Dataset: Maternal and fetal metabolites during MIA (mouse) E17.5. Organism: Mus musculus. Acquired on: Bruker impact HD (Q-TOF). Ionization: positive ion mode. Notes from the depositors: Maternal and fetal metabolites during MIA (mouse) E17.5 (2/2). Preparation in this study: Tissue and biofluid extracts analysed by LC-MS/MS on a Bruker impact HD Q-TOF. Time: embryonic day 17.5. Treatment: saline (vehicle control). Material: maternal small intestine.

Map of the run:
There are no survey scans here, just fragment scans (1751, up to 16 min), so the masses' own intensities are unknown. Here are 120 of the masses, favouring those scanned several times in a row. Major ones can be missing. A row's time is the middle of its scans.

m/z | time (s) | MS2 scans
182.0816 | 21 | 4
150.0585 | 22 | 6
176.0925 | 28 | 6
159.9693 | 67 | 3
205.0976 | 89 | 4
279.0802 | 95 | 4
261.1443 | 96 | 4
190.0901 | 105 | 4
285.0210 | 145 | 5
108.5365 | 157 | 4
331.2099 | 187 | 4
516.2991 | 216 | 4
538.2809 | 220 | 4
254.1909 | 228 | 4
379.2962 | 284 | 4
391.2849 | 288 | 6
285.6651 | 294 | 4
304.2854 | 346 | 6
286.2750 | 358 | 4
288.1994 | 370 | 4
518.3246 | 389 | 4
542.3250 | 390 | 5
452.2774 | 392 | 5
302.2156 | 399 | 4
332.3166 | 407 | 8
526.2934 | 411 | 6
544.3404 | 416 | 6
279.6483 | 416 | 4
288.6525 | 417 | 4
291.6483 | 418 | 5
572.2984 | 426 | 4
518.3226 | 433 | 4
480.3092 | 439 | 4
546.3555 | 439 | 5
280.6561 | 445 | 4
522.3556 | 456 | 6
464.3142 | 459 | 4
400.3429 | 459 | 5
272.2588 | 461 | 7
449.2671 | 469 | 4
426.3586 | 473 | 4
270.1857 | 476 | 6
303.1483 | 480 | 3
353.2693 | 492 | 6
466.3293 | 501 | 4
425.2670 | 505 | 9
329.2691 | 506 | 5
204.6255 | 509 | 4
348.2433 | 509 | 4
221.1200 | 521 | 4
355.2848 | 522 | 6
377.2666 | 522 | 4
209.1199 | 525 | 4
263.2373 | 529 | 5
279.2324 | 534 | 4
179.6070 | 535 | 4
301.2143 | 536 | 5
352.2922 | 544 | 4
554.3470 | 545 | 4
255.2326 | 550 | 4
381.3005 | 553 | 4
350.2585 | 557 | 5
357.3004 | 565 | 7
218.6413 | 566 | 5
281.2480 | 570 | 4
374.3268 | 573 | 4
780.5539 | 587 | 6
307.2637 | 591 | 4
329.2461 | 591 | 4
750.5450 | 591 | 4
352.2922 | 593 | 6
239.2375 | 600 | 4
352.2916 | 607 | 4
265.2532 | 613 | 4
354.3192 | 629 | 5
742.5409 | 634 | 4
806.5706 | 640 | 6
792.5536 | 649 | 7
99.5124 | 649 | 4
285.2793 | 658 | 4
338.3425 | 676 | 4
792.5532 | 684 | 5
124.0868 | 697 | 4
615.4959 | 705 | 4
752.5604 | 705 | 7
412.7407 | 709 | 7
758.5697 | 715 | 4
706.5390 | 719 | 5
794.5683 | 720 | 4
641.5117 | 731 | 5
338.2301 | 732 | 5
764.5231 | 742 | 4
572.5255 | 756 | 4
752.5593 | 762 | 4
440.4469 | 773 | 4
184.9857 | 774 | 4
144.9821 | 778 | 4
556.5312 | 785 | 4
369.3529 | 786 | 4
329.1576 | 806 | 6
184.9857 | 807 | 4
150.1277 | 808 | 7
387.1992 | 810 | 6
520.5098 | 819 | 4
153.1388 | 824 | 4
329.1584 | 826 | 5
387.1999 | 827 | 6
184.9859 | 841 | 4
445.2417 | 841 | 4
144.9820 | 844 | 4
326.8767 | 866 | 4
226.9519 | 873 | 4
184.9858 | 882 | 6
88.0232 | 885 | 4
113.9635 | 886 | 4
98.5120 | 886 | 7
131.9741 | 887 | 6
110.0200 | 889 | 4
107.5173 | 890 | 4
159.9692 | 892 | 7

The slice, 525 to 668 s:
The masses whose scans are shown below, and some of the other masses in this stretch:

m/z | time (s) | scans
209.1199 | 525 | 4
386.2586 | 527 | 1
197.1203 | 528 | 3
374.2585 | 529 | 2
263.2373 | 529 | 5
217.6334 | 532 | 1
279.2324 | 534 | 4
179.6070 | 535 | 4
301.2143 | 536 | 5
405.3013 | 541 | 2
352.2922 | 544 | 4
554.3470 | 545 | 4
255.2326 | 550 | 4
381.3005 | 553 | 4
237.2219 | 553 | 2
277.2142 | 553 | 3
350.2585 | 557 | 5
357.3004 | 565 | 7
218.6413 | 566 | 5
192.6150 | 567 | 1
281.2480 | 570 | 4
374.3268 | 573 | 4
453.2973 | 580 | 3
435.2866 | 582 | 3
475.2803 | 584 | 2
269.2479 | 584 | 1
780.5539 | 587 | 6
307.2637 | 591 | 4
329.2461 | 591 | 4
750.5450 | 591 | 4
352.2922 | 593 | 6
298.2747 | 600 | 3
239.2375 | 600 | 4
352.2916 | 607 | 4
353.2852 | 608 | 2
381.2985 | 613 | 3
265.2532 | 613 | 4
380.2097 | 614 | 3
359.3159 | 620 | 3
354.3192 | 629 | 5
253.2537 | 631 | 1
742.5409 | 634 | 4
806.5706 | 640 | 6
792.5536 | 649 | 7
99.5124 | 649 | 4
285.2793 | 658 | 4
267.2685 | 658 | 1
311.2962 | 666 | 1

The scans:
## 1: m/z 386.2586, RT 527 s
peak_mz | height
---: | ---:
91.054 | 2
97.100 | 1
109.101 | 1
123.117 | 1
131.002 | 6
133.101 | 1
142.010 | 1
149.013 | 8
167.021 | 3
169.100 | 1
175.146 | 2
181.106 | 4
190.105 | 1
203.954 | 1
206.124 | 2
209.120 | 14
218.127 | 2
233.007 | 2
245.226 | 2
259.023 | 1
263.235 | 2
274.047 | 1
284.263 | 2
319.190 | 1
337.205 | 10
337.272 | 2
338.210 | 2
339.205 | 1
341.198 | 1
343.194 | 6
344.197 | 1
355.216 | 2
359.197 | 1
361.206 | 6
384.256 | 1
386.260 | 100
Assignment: Mass differences fit CH5N to 355.216. By mass alone: 123.117 C9H15+, 109.101 C8H13+. No confident formula. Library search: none.

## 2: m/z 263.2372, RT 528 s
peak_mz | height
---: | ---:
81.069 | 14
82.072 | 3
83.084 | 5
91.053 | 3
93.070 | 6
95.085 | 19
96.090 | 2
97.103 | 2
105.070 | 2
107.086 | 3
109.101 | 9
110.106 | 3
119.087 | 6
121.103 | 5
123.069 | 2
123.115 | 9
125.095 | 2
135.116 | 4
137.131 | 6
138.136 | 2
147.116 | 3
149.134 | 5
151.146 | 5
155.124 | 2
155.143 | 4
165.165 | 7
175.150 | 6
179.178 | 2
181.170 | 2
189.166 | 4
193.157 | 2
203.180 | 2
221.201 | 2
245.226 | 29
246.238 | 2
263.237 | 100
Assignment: The ion is C18H31O+. This scan alone may not settle the call.

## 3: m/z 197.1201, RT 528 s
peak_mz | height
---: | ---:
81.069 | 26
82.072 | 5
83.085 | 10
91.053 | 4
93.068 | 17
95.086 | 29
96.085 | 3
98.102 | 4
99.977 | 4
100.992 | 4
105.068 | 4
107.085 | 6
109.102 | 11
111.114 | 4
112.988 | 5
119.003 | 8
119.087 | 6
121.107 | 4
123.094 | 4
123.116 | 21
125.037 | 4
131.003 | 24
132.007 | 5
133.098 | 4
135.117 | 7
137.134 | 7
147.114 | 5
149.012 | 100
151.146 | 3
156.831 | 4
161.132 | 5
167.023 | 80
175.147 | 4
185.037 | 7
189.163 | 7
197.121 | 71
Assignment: No confident formula. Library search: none.

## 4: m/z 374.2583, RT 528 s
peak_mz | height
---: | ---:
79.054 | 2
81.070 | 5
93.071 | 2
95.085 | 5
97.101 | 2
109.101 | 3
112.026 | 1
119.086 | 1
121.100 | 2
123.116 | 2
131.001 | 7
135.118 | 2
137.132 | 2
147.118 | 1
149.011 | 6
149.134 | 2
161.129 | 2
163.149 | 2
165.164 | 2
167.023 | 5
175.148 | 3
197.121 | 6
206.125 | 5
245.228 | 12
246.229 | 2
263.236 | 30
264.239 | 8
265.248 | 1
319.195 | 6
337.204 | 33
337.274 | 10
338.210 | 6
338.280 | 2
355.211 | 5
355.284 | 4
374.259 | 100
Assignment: By mass alone: 165.164 C12H21+, 163.149 C12H19+, 137.132 C10H17+, 109.101 C8H13+, 81.070 C6H9+, 79.054 C6H7+. No confident formula. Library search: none.

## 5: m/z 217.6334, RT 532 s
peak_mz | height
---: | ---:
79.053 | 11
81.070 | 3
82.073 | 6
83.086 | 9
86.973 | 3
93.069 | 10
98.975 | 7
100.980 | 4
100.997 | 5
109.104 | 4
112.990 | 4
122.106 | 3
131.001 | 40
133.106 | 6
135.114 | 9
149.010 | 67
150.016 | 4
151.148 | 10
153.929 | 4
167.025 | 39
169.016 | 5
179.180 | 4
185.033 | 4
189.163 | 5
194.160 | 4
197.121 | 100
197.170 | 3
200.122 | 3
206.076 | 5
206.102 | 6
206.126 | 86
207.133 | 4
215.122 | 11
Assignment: No confident formula. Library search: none.

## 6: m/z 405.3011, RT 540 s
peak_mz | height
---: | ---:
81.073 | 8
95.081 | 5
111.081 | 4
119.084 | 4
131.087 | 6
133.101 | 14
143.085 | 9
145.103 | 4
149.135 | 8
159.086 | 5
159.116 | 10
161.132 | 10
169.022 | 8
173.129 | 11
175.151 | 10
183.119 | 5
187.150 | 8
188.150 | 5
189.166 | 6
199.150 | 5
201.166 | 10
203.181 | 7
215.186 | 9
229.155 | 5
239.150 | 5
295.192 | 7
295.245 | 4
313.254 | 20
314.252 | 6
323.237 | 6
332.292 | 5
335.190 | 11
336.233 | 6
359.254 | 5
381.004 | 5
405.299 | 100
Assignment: Ion formula probably C25H41O4+. This scan alone may not settle the call.

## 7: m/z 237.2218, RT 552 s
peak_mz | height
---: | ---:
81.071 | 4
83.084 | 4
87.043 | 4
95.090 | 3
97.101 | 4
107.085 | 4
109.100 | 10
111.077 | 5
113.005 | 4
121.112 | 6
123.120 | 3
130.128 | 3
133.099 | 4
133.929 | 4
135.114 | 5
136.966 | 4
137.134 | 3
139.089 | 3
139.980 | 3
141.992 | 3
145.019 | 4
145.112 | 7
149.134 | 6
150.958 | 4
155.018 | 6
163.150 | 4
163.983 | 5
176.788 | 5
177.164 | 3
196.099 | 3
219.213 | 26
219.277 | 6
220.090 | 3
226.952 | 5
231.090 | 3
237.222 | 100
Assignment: The ion is C16H29O+.

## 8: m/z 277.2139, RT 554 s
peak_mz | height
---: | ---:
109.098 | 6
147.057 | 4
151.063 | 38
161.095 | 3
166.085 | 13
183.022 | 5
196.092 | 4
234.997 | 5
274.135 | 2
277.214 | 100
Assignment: The ion is C16H30NaO2+. Another ion of the same compound would help confirm this.

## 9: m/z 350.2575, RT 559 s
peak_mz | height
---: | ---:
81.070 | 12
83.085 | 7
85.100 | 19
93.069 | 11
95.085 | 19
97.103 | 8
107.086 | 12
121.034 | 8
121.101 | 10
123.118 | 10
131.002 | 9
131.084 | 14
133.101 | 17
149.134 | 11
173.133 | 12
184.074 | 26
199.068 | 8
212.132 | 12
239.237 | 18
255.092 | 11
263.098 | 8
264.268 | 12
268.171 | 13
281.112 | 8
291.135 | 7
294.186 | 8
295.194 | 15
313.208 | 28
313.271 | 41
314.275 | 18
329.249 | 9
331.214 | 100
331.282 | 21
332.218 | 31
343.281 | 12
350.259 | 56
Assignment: By mass alone: 133.101 C10H13+, 121.101 C9H13+, 107.086 C8H11+, 83.085 C6H11+, 81.070 C6H9+. No confident formula. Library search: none.

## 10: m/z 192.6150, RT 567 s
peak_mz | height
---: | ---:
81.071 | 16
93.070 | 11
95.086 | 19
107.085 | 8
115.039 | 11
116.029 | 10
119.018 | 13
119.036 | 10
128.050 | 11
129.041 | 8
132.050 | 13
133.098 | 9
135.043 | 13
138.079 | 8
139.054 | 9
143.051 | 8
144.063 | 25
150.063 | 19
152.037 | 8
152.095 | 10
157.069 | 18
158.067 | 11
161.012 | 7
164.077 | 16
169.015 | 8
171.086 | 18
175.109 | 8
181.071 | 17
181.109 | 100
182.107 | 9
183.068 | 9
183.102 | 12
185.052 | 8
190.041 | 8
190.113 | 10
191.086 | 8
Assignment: No confident formula. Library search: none.

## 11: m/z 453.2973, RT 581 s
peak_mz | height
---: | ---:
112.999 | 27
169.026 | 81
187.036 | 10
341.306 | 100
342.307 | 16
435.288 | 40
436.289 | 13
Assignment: Tentatively CCCCCCCCCCCCCCCCCC(=O)OCC(O)COP(=O)(O)OC or a related isomer (C22H45O7P, [M+H]+). Likely class: Glycerophospholipids.
Peaks: m/z 435.288 C22H44O6P+ (loss of H2O); m/z 341.306 C21H41O3+; m/z 187.036 C4H12O6P+; m/z 169.026 C4H10O5P+
Chance of each structure for C22H45O7P [M+H]+: CCCCCCCCCCCCCCCCCC(=O)OCC(O)COP(=O)(O)OC (0.37); CCCCCCCCCCCCCCCCCC(=O)OC(CO)COP(=O)(O)OC (in silico) (0.03); none of these (0.60)

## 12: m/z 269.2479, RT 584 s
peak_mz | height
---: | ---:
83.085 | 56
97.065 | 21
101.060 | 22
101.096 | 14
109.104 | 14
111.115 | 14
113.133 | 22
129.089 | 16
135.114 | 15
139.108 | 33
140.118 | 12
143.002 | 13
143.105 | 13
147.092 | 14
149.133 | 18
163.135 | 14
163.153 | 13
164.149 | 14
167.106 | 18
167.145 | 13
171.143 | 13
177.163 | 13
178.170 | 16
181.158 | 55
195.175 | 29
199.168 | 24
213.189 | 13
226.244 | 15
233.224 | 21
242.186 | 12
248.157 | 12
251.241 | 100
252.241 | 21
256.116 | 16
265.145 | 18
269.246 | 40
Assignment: The ion is C17H33O2+. Some main peaks are unassigned, so the spectrum may be mixed.

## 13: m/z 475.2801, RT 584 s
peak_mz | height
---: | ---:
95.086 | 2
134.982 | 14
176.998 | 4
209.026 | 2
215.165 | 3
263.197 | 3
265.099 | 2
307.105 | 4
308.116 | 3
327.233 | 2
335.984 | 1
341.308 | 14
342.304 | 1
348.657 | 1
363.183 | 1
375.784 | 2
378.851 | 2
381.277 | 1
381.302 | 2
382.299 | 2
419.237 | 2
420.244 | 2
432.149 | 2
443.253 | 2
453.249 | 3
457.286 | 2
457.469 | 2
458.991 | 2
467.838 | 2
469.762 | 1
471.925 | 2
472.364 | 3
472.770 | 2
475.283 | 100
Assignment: Appears at about the same time as scan 11, and together they fit one molecule, C22H45O7P, as [M+H]+ there and [M+Na]+ here. From this scan alone: Mass differences fit CH4O to 443.253. By mass alone: 95.086 C7H11+. No confident formula. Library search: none.

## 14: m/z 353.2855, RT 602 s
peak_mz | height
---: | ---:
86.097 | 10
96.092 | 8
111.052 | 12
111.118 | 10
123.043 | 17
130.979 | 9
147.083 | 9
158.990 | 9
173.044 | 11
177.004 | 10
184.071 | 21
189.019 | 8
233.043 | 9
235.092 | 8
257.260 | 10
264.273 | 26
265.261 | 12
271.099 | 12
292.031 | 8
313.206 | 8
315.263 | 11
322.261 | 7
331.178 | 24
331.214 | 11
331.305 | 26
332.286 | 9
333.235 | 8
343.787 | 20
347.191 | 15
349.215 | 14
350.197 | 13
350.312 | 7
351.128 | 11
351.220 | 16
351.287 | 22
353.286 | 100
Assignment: By mass alone: 86.097 C5H12N+. No confident formula. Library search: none.

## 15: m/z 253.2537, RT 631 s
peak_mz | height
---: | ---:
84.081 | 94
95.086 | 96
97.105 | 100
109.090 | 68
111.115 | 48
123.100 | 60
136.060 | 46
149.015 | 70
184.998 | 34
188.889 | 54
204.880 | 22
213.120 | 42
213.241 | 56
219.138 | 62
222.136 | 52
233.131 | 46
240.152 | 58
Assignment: By mass alone: 95.086 C7H11+. No confident formula. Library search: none.

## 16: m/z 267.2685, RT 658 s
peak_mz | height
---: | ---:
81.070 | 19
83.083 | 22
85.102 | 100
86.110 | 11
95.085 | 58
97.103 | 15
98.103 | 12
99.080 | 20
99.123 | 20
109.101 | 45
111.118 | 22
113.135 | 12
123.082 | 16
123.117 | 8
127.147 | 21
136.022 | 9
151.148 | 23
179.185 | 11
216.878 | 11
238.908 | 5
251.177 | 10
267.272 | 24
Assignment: Ion formula probably C18H35O+. Possibly formed in the source.
Peaks: m/z 151.148 C11H19+; m/z 123.117 C9H15+; m/z 109.101 C8H13+; m/z 99.080 C6H11O+; m/z 95.085 C7H11+; m/z 85.102 C6H13+; m/z 81.070 C6H9+

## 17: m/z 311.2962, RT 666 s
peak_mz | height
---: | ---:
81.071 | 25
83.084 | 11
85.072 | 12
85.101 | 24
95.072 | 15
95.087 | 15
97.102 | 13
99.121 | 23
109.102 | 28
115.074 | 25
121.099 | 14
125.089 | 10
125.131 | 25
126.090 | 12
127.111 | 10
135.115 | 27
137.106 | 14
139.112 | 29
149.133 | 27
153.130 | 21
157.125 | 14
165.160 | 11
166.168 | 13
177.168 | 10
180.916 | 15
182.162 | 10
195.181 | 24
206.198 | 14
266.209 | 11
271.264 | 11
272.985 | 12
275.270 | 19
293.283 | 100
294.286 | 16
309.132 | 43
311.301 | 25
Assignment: By mass alone: 139.112 C9H15O+, 97.102 C7H13+. No confident formula. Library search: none.

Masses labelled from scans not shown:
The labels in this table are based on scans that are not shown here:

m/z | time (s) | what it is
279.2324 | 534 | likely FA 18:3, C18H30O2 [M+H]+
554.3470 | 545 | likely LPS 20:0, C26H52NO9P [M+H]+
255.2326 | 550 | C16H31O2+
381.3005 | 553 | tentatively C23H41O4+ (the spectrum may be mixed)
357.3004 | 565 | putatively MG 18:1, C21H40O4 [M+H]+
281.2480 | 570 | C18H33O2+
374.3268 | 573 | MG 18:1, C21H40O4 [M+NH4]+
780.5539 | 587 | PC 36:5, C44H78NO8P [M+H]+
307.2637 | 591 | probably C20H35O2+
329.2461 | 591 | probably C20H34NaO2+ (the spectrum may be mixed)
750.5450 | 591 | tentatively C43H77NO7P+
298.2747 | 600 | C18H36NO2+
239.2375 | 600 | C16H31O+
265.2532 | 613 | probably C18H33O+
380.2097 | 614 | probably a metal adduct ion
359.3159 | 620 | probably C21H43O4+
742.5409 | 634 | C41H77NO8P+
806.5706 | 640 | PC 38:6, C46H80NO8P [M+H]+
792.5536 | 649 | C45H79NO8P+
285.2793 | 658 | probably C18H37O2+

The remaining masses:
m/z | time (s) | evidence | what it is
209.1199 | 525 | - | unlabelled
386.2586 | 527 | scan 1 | unlabelled
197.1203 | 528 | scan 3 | unlabelled
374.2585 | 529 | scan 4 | unlabelled
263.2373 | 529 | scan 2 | probably C18H31O+
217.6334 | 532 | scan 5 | unlabelled
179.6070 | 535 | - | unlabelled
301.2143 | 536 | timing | probably [M+Na]+ of the molecule that gives 279.2324 (likely FA 18:3)
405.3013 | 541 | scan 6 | tentatively C25H41O4+
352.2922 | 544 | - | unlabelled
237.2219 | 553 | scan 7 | probably C16H29O+
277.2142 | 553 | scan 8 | probably C16H30NaO2+
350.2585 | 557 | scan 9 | unlabelled
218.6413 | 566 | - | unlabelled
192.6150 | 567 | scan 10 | unlabelled
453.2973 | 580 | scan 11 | tentatively CCCCCCCCCCCCCCCCCC(=O)OCC(O)COP(=O)(O)OC or an isomer, C22H45O7P [M+H]+
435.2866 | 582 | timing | probably [M+H-H2O]+ of the molecule that gives 453.2973 (tentatively CCCCCCCCCCCCCCCCCC(=O)OCC(O)COP(=O)(O)OC or an isomer)
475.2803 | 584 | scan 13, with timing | probably [M+Na]+ of the molecule that gives 453.2973 (tentatively CCCCCCCCCCCCCCCCCC(=O)OCC(O)COP(=O)(O)OC or an isomer)
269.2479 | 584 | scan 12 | probably C17H33O2+ (the spectrum may be mixed)
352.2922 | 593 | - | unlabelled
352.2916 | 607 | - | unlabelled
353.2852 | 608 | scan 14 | unlabelled
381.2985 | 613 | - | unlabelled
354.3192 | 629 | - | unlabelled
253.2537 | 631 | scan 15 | unlabelled
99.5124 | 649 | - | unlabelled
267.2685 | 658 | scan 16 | tentatively C18H35O+
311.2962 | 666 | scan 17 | unlabelled

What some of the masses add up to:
- At 534 s, 2 masses probably come from one molecule, likely FA 18:3 (C18H30O2): 279.2324 [M+H]+ and 301.2143 [M+Na]+.
- At 580 s, 3 masses probably come from one molecule, tentatively CCCCCCCCCCCCCCCCCC(=O)OCC(O)COP(=O)(O)OC or an isomer (C22H45O7P): 453.2973 [M+H]+, 475.2803 [M+Na]+ and 435.2866 [M+H-H2O]+.